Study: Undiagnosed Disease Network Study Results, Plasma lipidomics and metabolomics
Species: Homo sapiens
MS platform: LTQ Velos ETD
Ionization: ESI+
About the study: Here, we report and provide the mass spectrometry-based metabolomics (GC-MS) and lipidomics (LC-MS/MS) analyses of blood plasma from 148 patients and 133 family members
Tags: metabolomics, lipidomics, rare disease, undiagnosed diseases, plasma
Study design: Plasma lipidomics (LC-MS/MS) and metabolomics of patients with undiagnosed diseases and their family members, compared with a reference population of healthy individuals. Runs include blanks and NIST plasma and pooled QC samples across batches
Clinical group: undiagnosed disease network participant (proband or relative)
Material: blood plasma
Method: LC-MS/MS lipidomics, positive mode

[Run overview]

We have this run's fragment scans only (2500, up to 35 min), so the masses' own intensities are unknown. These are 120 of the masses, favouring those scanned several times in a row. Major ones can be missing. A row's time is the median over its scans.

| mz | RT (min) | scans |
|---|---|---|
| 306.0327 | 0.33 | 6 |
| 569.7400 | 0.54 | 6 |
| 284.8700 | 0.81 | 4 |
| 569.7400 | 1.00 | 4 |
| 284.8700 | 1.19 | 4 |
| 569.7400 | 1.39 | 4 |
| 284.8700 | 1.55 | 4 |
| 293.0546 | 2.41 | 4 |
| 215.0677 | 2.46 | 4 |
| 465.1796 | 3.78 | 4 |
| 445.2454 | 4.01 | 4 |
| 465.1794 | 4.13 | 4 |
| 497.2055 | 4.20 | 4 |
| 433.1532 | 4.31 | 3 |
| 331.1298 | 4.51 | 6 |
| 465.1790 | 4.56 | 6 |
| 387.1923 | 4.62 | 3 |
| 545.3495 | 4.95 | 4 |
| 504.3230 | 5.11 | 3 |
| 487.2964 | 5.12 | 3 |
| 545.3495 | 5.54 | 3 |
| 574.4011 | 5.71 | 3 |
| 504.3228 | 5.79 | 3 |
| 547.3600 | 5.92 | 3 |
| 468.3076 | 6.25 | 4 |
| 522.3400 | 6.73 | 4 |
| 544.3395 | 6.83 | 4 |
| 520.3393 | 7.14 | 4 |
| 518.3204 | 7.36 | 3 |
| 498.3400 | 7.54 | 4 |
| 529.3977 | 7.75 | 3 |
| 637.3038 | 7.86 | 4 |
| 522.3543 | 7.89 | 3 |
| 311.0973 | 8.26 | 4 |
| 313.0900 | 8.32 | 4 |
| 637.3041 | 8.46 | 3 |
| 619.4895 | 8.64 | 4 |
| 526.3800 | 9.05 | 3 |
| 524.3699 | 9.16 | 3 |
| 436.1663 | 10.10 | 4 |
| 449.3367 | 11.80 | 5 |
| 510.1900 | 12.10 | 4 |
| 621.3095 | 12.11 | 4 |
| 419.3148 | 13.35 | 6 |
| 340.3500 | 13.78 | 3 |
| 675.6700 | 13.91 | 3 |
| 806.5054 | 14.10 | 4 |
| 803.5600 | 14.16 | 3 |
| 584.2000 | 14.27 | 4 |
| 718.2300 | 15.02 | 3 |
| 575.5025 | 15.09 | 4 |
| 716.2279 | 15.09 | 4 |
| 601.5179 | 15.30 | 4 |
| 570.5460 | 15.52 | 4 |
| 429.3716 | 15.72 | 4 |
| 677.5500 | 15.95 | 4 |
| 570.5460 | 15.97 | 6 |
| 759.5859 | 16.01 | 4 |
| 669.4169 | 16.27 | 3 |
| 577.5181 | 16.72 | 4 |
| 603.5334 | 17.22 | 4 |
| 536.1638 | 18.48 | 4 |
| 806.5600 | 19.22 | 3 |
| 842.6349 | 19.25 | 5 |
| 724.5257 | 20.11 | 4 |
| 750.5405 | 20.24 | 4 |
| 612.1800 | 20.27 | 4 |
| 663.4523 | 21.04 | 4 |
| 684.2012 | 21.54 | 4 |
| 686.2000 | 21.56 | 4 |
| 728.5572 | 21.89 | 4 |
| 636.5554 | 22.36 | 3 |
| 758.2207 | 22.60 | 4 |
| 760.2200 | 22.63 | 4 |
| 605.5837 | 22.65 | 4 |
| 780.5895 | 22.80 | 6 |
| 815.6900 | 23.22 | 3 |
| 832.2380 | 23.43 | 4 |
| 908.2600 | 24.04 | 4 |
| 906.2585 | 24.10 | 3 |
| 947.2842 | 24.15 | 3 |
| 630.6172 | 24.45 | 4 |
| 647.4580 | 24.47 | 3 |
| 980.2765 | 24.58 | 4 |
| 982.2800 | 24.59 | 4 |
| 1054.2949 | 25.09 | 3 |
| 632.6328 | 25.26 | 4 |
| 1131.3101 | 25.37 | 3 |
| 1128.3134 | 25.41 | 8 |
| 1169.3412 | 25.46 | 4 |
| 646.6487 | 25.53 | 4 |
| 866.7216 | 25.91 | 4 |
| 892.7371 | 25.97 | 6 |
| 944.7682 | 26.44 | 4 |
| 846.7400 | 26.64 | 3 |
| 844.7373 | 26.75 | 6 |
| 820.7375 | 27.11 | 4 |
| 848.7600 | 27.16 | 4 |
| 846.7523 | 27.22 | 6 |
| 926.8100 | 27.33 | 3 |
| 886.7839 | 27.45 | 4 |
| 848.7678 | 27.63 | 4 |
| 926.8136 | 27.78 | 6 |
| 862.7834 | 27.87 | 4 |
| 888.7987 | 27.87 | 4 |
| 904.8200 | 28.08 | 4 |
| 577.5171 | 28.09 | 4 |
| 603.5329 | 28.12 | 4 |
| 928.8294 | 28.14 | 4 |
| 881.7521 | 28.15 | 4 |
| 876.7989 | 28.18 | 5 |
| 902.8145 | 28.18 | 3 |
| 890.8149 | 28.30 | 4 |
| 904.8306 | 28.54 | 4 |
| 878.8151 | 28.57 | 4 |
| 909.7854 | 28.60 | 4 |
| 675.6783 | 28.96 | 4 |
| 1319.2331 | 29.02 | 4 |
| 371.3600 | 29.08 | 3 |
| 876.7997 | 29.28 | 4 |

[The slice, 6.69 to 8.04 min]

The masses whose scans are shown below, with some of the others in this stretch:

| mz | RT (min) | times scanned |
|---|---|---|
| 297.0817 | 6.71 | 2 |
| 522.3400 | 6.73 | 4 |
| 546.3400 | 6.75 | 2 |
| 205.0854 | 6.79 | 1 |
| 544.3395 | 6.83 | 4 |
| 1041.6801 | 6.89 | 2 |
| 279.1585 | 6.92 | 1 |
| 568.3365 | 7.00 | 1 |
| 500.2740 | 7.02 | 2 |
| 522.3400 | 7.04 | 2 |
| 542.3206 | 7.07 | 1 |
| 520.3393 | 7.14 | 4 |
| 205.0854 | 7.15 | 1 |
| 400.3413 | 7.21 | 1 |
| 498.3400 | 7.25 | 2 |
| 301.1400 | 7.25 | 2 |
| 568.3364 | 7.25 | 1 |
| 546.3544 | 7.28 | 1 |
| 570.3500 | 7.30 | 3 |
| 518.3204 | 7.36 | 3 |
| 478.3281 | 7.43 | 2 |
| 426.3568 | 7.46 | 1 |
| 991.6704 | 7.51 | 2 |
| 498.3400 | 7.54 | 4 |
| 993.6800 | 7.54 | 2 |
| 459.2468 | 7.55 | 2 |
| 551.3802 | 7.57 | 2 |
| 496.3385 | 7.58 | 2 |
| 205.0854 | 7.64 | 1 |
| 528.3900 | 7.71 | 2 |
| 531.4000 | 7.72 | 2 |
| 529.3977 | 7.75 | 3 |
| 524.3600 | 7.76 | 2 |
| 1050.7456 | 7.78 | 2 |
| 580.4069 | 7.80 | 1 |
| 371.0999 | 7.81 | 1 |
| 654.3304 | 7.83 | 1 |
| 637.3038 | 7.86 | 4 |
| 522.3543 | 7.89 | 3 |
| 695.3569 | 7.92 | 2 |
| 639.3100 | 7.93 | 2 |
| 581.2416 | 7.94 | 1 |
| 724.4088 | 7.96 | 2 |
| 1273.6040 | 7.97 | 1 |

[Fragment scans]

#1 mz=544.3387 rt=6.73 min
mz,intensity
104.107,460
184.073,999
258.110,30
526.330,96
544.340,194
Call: Level 3: LPC 20:4 | C28H50NO7P | [M+H]+.
Peak formulas, by exact mass: 104.107: C5H14NO+; 184.073: C5H15NO4P+; 526.330: C28H49NO6P+ (H2O lost); 544.340: C28H51NO7P+ (precursor)

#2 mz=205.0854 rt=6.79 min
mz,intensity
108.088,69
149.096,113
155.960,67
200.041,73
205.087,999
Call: Ion formula probably C12H13O3+.

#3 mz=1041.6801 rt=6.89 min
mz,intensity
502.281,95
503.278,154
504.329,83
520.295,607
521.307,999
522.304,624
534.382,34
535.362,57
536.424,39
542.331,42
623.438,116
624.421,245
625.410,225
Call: Ion formula probably C52H101N2O14P2+. The selected precursor is its M+2 isotope peak.

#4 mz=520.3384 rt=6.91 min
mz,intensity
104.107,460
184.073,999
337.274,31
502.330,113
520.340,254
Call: Lipid: LPC 18:2 (C26H50NO7P, [M+H]+). The chain is known only by its carbons and double bonds.
Peak formulas, by exact mass: 104.107: C5H14NO+; 184.073: C5H15NO4P+; 502.330: C26H49NO6P+ (H2O lost); 520.340: C26H51NO7P+ (precursor)

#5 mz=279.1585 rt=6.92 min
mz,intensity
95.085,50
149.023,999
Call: Tentatively Dibutyl phthalate, CCCCOC(=O)c1ccccc1C(=O)OCCCC or a related isomer (C16H22O4, [M+H]+). (p = 0.52).
Peak formulas, by exact mass: 95.085: C7H11+ (C9H12O4 lost); 149.023: C8H5O3+ (C8H18O lost)

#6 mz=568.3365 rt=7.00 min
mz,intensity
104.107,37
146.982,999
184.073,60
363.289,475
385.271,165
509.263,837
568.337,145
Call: Lipid LPC 20:3 (C28H52NO7P, [M+Na]+); chains and positions are not fixed. (p = 0.94).
Peak formulas, by exact mass: 146.982: C2H5NaO4P+; 363.289: C23H39O3+; 509.263: C25H43NaO7P+ (C3H9N lost); 568.337: C28H52NNaO7P+ (precursor)

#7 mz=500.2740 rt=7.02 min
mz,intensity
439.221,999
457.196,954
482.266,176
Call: Lipid LPE 18:2 (C23H44NO7P, [M+Na]+); chains and positions are not fixed. This scan alone may not settle the call. (p = 0.92).
Peak formulas, by exact mass: 439.221: C21H37NaO6P+ (C2H7NO lost); 482.266: C23H42NNaO6P+ (H2O lost)

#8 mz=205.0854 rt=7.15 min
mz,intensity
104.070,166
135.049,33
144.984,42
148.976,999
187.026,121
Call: Ion formula probably C12H13O3+. This scan alone may not settle the call. Much of the strong signal is not assigned to this ion.

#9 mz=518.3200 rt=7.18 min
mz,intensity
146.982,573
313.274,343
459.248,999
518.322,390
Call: Tentatively the lipid LPC 16:0 (C24H50NO7P, [M+Na]+). (p = 0.64).
Peak formulas, by exact mass: 146.982: C2H5NaO4P+; 313.274: C19H37O3+; 459.248: C21H41NaO7P+ (C3H9N lost); 518.322: C24H50NNaO7P+ (precursor)

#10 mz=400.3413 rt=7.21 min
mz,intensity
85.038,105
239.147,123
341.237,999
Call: Ion formula probably C23H46NO4+. Much of the strong signal is not assigned to this ion.

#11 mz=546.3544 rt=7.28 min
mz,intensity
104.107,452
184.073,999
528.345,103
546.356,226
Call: Fragments are those of a lysophosphatidylcholine. Mass fits LPC 20:3, C28H52NO7P, as [M+H]+.
Peak formulas, by exact mass: 104.107: C5H14NO+; 184.073: C5H15NO4P+; 528.345: C28H51NO6P+ (H2O lost); 546.356: C28H53NO7P+ (precursor)

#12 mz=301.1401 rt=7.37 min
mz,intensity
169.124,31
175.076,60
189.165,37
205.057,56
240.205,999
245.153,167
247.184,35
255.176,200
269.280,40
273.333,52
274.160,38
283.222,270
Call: Composition C16H22NaO4+; not identified further. This ion alone may not settle the call.

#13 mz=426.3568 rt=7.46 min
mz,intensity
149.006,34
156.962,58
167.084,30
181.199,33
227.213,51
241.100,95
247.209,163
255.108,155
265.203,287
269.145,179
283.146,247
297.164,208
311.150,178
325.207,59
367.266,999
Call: Ion formula probably C25H48NO4+. This scan alone may not settle the call. Much of the strong signal is not assigned to this ion.

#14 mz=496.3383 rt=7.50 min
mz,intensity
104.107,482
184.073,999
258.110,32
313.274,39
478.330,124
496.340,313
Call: [M+H]+ of LPC 16:0, C24H50NO7P (rule-based lipid annotation). Branching and the place of the chain on the backbone are not determined.
Peak formulas, by exact mass: 104.107: C5H14NO+; 184.073: C5H15NO4P+; 478.330: C24H49NO6P+ (H2O lost); 496.340: C24H51NO7P+ (precursor)

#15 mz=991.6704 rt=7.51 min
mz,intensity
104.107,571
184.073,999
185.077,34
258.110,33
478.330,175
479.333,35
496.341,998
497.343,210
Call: Appears at about the same time as scan 14, and the two masses fit one molecule, C24H50NO7P, as [M+H]+ there and [2M+H]+ here. The ion is then C48H101N2O14P2+.
Peak formulas, by exact mass: 104.107: C5H14NO+; 184.073: C5H15NO4P+

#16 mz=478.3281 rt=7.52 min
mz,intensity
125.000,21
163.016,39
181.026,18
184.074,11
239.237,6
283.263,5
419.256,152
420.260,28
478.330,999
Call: Composition C24H49NO6P+; not identified further. (p = 0.99). Likely class: Glycerophospholipids.
Peak formulas, by exact mass: 125.000: C2H6O4P+; 163.016: C5H8O4P+; 181.026: C5H10O5P+; 184.074: C5H15NO4P+; 419.256: C21H40O6P+ (C3H9N lost); 478.330: C24H49NO6P+ (precursor)

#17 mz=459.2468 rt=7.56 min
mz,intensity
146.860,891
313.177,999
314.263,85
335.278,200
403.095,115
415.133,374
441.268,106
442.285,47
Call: Ion formula probably C21H41NaO7P+. This scan alone may not settle the call.

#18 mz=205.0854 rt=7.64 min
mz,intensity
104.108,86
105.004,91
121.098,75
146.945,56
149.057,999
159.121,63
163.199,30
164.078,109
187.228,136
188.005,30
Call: Ion formula probably C12H13O3+. This scan alone may not settle the call. Much of the strong signal is not assigned to this ion.

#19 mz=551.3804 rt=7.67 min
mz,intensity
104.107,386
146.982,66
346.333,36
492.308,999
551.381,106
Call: Mass differences fit C3H9N to 492.308. Fragments with one fitting formula: 104.107 C5H14NO+.

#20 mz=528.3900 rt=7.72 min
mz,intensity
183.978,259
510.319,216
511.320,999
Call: Ion formula probably C29H54NO7+. This scan alone may not settle the call. Much of the strong signal is not assigned to this ion.

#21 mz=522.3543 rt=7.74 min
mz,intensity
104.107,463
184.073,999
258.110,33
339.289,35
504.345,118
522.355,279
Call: [M+H]+ of LPC 18:1, C26H52NO7P (rule-based lipid annotation).
Peak formulas, by exact mass: 104.107: C5H14NO+; 184.073: C5H15NO4P+; 504.345: C26H51NO6P+ (H2O lost); 522.355: C26H53NO7P+ (precursor)

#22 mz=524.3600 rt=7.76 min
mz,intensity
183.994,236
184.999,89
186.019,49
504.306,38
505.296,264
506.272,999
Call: Ion formula probably C26H53NO7P+. The selected precursor is its M+2 isotope peak.

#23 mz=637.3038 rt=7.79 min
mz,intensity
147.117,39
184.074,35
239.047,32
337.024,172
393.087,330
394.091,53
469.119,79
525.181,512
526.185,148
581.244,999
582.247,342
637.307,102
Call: Ion formula probably C33H51O8P2+. (p = 0.58).
Peak formulas, by exact mass: 337.024: C11H15O8P2+; 393.087: C15H23O8P2+; 469.119: C21H27O8P2+ (C12H24 lost); 525.181: C25H35O8P2+ (C8H16 lost); 581.244: C29H43O8P2+ (C4H8 lost); 637.307: C33H51O8P2+ (precursor)
Ranked candidates for C33H50O8P2 [M+H]+: CC(C)(C)c1ccc(OP2(=O)OCC3(CO2)COP(=O)(Oc2ccc(C(C)(C)C)cc2C(C)(C)C)OC3)c(C(C)(C)C)c1, p=0.47; not listed, p=0.53

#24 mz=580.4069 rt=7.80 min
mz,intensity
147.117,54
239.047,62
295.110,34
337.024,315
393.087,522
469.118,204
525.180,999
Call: Ion formula probably C28H59N3O7P+. This scan alone may not settle the call. Much of the strong signal is not assigned to this ion.

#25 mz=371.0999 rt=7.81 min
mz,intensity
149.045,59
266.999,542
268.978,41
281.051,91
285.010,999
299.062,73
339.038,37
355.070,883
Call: Reads as siloxane background ion. This scan alone may not settle the call. (p = 0.93)

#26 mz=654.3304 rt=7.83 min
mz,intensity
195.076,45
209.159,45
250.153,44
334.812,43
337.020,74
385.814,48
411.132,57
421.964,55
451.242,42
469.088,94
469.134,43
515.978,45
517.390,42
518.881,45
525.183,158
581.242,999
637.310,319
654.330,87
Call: Ion formula probably C33H54NO8P2+. (p = 0.58).
Peak formulas, by exact mass: 411.132: C16H29O8P2+; 517.390: C32H53O5+ (CHNO3P2 lost); 581.242: C29H43O8P2+ (C4H11N lost); 654.330: C33H54NO8P2+ (precursor)
Ranked candidates for C33H50O8P2 [M+NH4]+: CC(C)(C)c1ccc(OP2(=O)OCC3(CO2)COP(=O)(Oc2ccc(C(C)(C)C)cc2C(C)(C)C)OC3)c(C(C)(C)C)c1, p=0.33; not listed, p=0.67

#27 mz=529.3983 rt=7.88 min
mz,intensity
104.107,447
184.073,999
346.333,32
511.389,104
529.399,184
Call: Formula candidates: C32H53N2O4+ 0.83; C25H58N2O7P+ 0.15. Top candidate: [M+H]+ of C32H52N2O4. Assuming C32H53N2O4+: fragments: 511.389 C32H51N2O3+, 104.107 C5H14NO+. Mass differences fit H2O to 511.389.

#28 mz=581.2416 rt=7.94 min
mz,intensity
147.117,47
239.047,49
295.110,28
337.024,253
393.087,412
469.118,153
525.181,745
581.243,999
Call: Formula candidates: C29H43O8P2+ 0.20. Mass differences fit C4H8 to 525.181. Fragments with one fitting formula: 147.117 C11H15+.

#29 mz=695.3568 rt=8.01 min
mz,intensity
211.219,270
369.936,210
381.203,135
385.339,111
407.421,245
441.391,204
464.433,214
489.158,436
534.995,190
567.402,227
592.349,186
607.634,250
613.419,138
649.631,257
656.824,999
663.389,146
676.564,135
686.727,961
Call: Ion formula probably C35H57N2O8P2+. This ion alone may not settle the call. Much of the strong signal is not assigned to this ion.

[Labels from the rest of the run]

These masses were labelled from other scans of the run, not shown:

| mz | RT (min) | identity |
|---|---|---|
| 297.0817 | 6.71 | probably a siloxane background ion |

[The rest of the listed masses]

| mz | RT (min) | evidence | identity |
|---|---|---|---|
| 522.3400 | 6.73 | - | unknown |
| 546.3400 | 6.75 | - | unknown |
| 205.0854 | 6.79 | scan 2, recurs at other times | tentatively C12H13O3+ (perhaps background, or a peak's tail) |
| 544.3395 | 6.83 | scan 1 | LPC 20:4, C28H50NO7P [M+H]+ |
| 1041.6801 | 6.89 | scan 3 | perhaps an isotope peak of C52H101N2O14P2+ |
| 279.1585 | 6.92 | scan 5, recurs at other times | tentatively Dibutyl phthalate or an isomer, C16H22O4 [M+H]+, usually a lab contaminant (perhaps background, or a peak's tail) |
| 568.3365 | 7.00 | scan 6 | LPC 20:3, C28H52NO7P [M+Na]+ |
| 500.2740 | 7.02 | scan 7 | likely LPE 18:2, C23H44NO7P [M+Na]+ |
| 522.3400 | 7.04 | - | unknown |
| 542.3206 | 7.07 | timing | probably [M+Na]+ of the molecule that gives 520.3393 (LPC 18:2) |
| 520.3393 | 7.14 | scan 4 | LPC 18:2, C26H50NO7P [M+H]+ |
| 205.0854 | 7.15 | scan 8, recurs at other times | tentatively C12H13O3+ (the spectrum may be mixed) (perhaps background, or a peak's tail) |
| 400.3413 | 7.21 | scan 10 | tentatively C23H46NO4+ (the spectrum may be mixed) |
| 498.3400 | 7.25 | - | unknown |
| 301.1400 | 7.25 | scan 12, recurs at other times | probably C16H22NaO4+ (perhaps background, or a peak's tail) |
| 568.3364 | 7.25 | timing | probably [M+Na]+ of the molecule that gives 546.3544 (LPC 20:3) |
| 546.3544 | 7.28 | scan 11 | LPC 20:3, C28H52NO7P [M+H]+ |
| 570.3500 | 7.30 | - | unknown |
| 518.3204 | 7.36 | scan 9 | tentatively LPC 16:0, C24H50NO7P [M+Na]+ |
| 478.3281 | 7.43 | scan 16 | C24H49NO6P+ |
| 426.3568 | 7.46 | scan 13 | tentatively C25H48NO4+ (the spectrum may be mixed) |
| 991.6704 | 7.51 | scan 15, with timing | probably [2M+H]+ of the molecule that gives 496.3385 (LPC 16:0) |
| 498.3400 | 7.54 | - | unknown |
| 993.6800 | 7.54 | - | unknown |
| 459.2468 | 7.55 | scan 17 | tentatively C21H41NaO7P+ |
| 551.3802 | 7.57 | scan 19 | unknown |
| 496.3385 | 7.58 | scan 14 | LPC 16:0, C24H50NO7P [M+H]+ |
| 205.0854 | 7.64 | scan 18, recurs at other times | tentatively C12H13O3+ (the spectrum may be mixed) (perhaps background, or a peak's tail) |
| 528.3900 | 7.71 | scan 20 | tentatively C29H54NO7+ (the spectrum may be mixed) |
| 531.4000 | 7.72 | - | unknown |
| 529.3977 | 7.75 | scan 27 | unknown |
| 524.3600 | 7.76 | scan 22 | perhaps an isotope peak of C26H53NO7P+ |
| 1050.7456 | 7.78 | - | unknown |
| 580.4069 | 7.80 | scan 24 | tentatively C28H59N3O7P+ (the spectrum may be mixed) |
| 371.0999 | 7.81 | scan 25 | probably a siloxane background ion |
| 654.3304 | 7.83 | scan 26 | tentatively C33H54NO8P2+ |
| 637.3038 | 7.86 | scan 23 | tentatively C33H51O8P2+ |
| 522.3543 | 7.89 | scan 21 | LPC 18:1, C26H52NO7P [M+H]+ |
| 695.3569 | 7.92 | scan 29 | tentatively C35H57N2O8P2+ (the spectrum may be mixed) |
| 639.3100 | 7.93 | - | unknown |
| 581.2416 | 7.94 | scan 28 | unknown |
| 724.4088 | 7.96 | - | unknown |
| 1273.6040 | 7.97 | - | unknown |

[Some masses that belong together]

- At 7.14 min, 2 masses probably come from one molecule, LPC 18:2 (C26H50NO7P): 520.3393 [M+H]+ and 542.3206 [M+Na]+.
- At 7.28 min, 2 masses probably come from one molecule, LPC 20:3 (C28H52NO7P): 546.3544 [M+H]+ and 568.3364 [M+Na]+.
- At 7.58 min, 2 masses probably come from one molecule, LPC 16:0 (C24H50NO7P): 496.3385 [M+H]+ and 991.6704 [2M+H]+.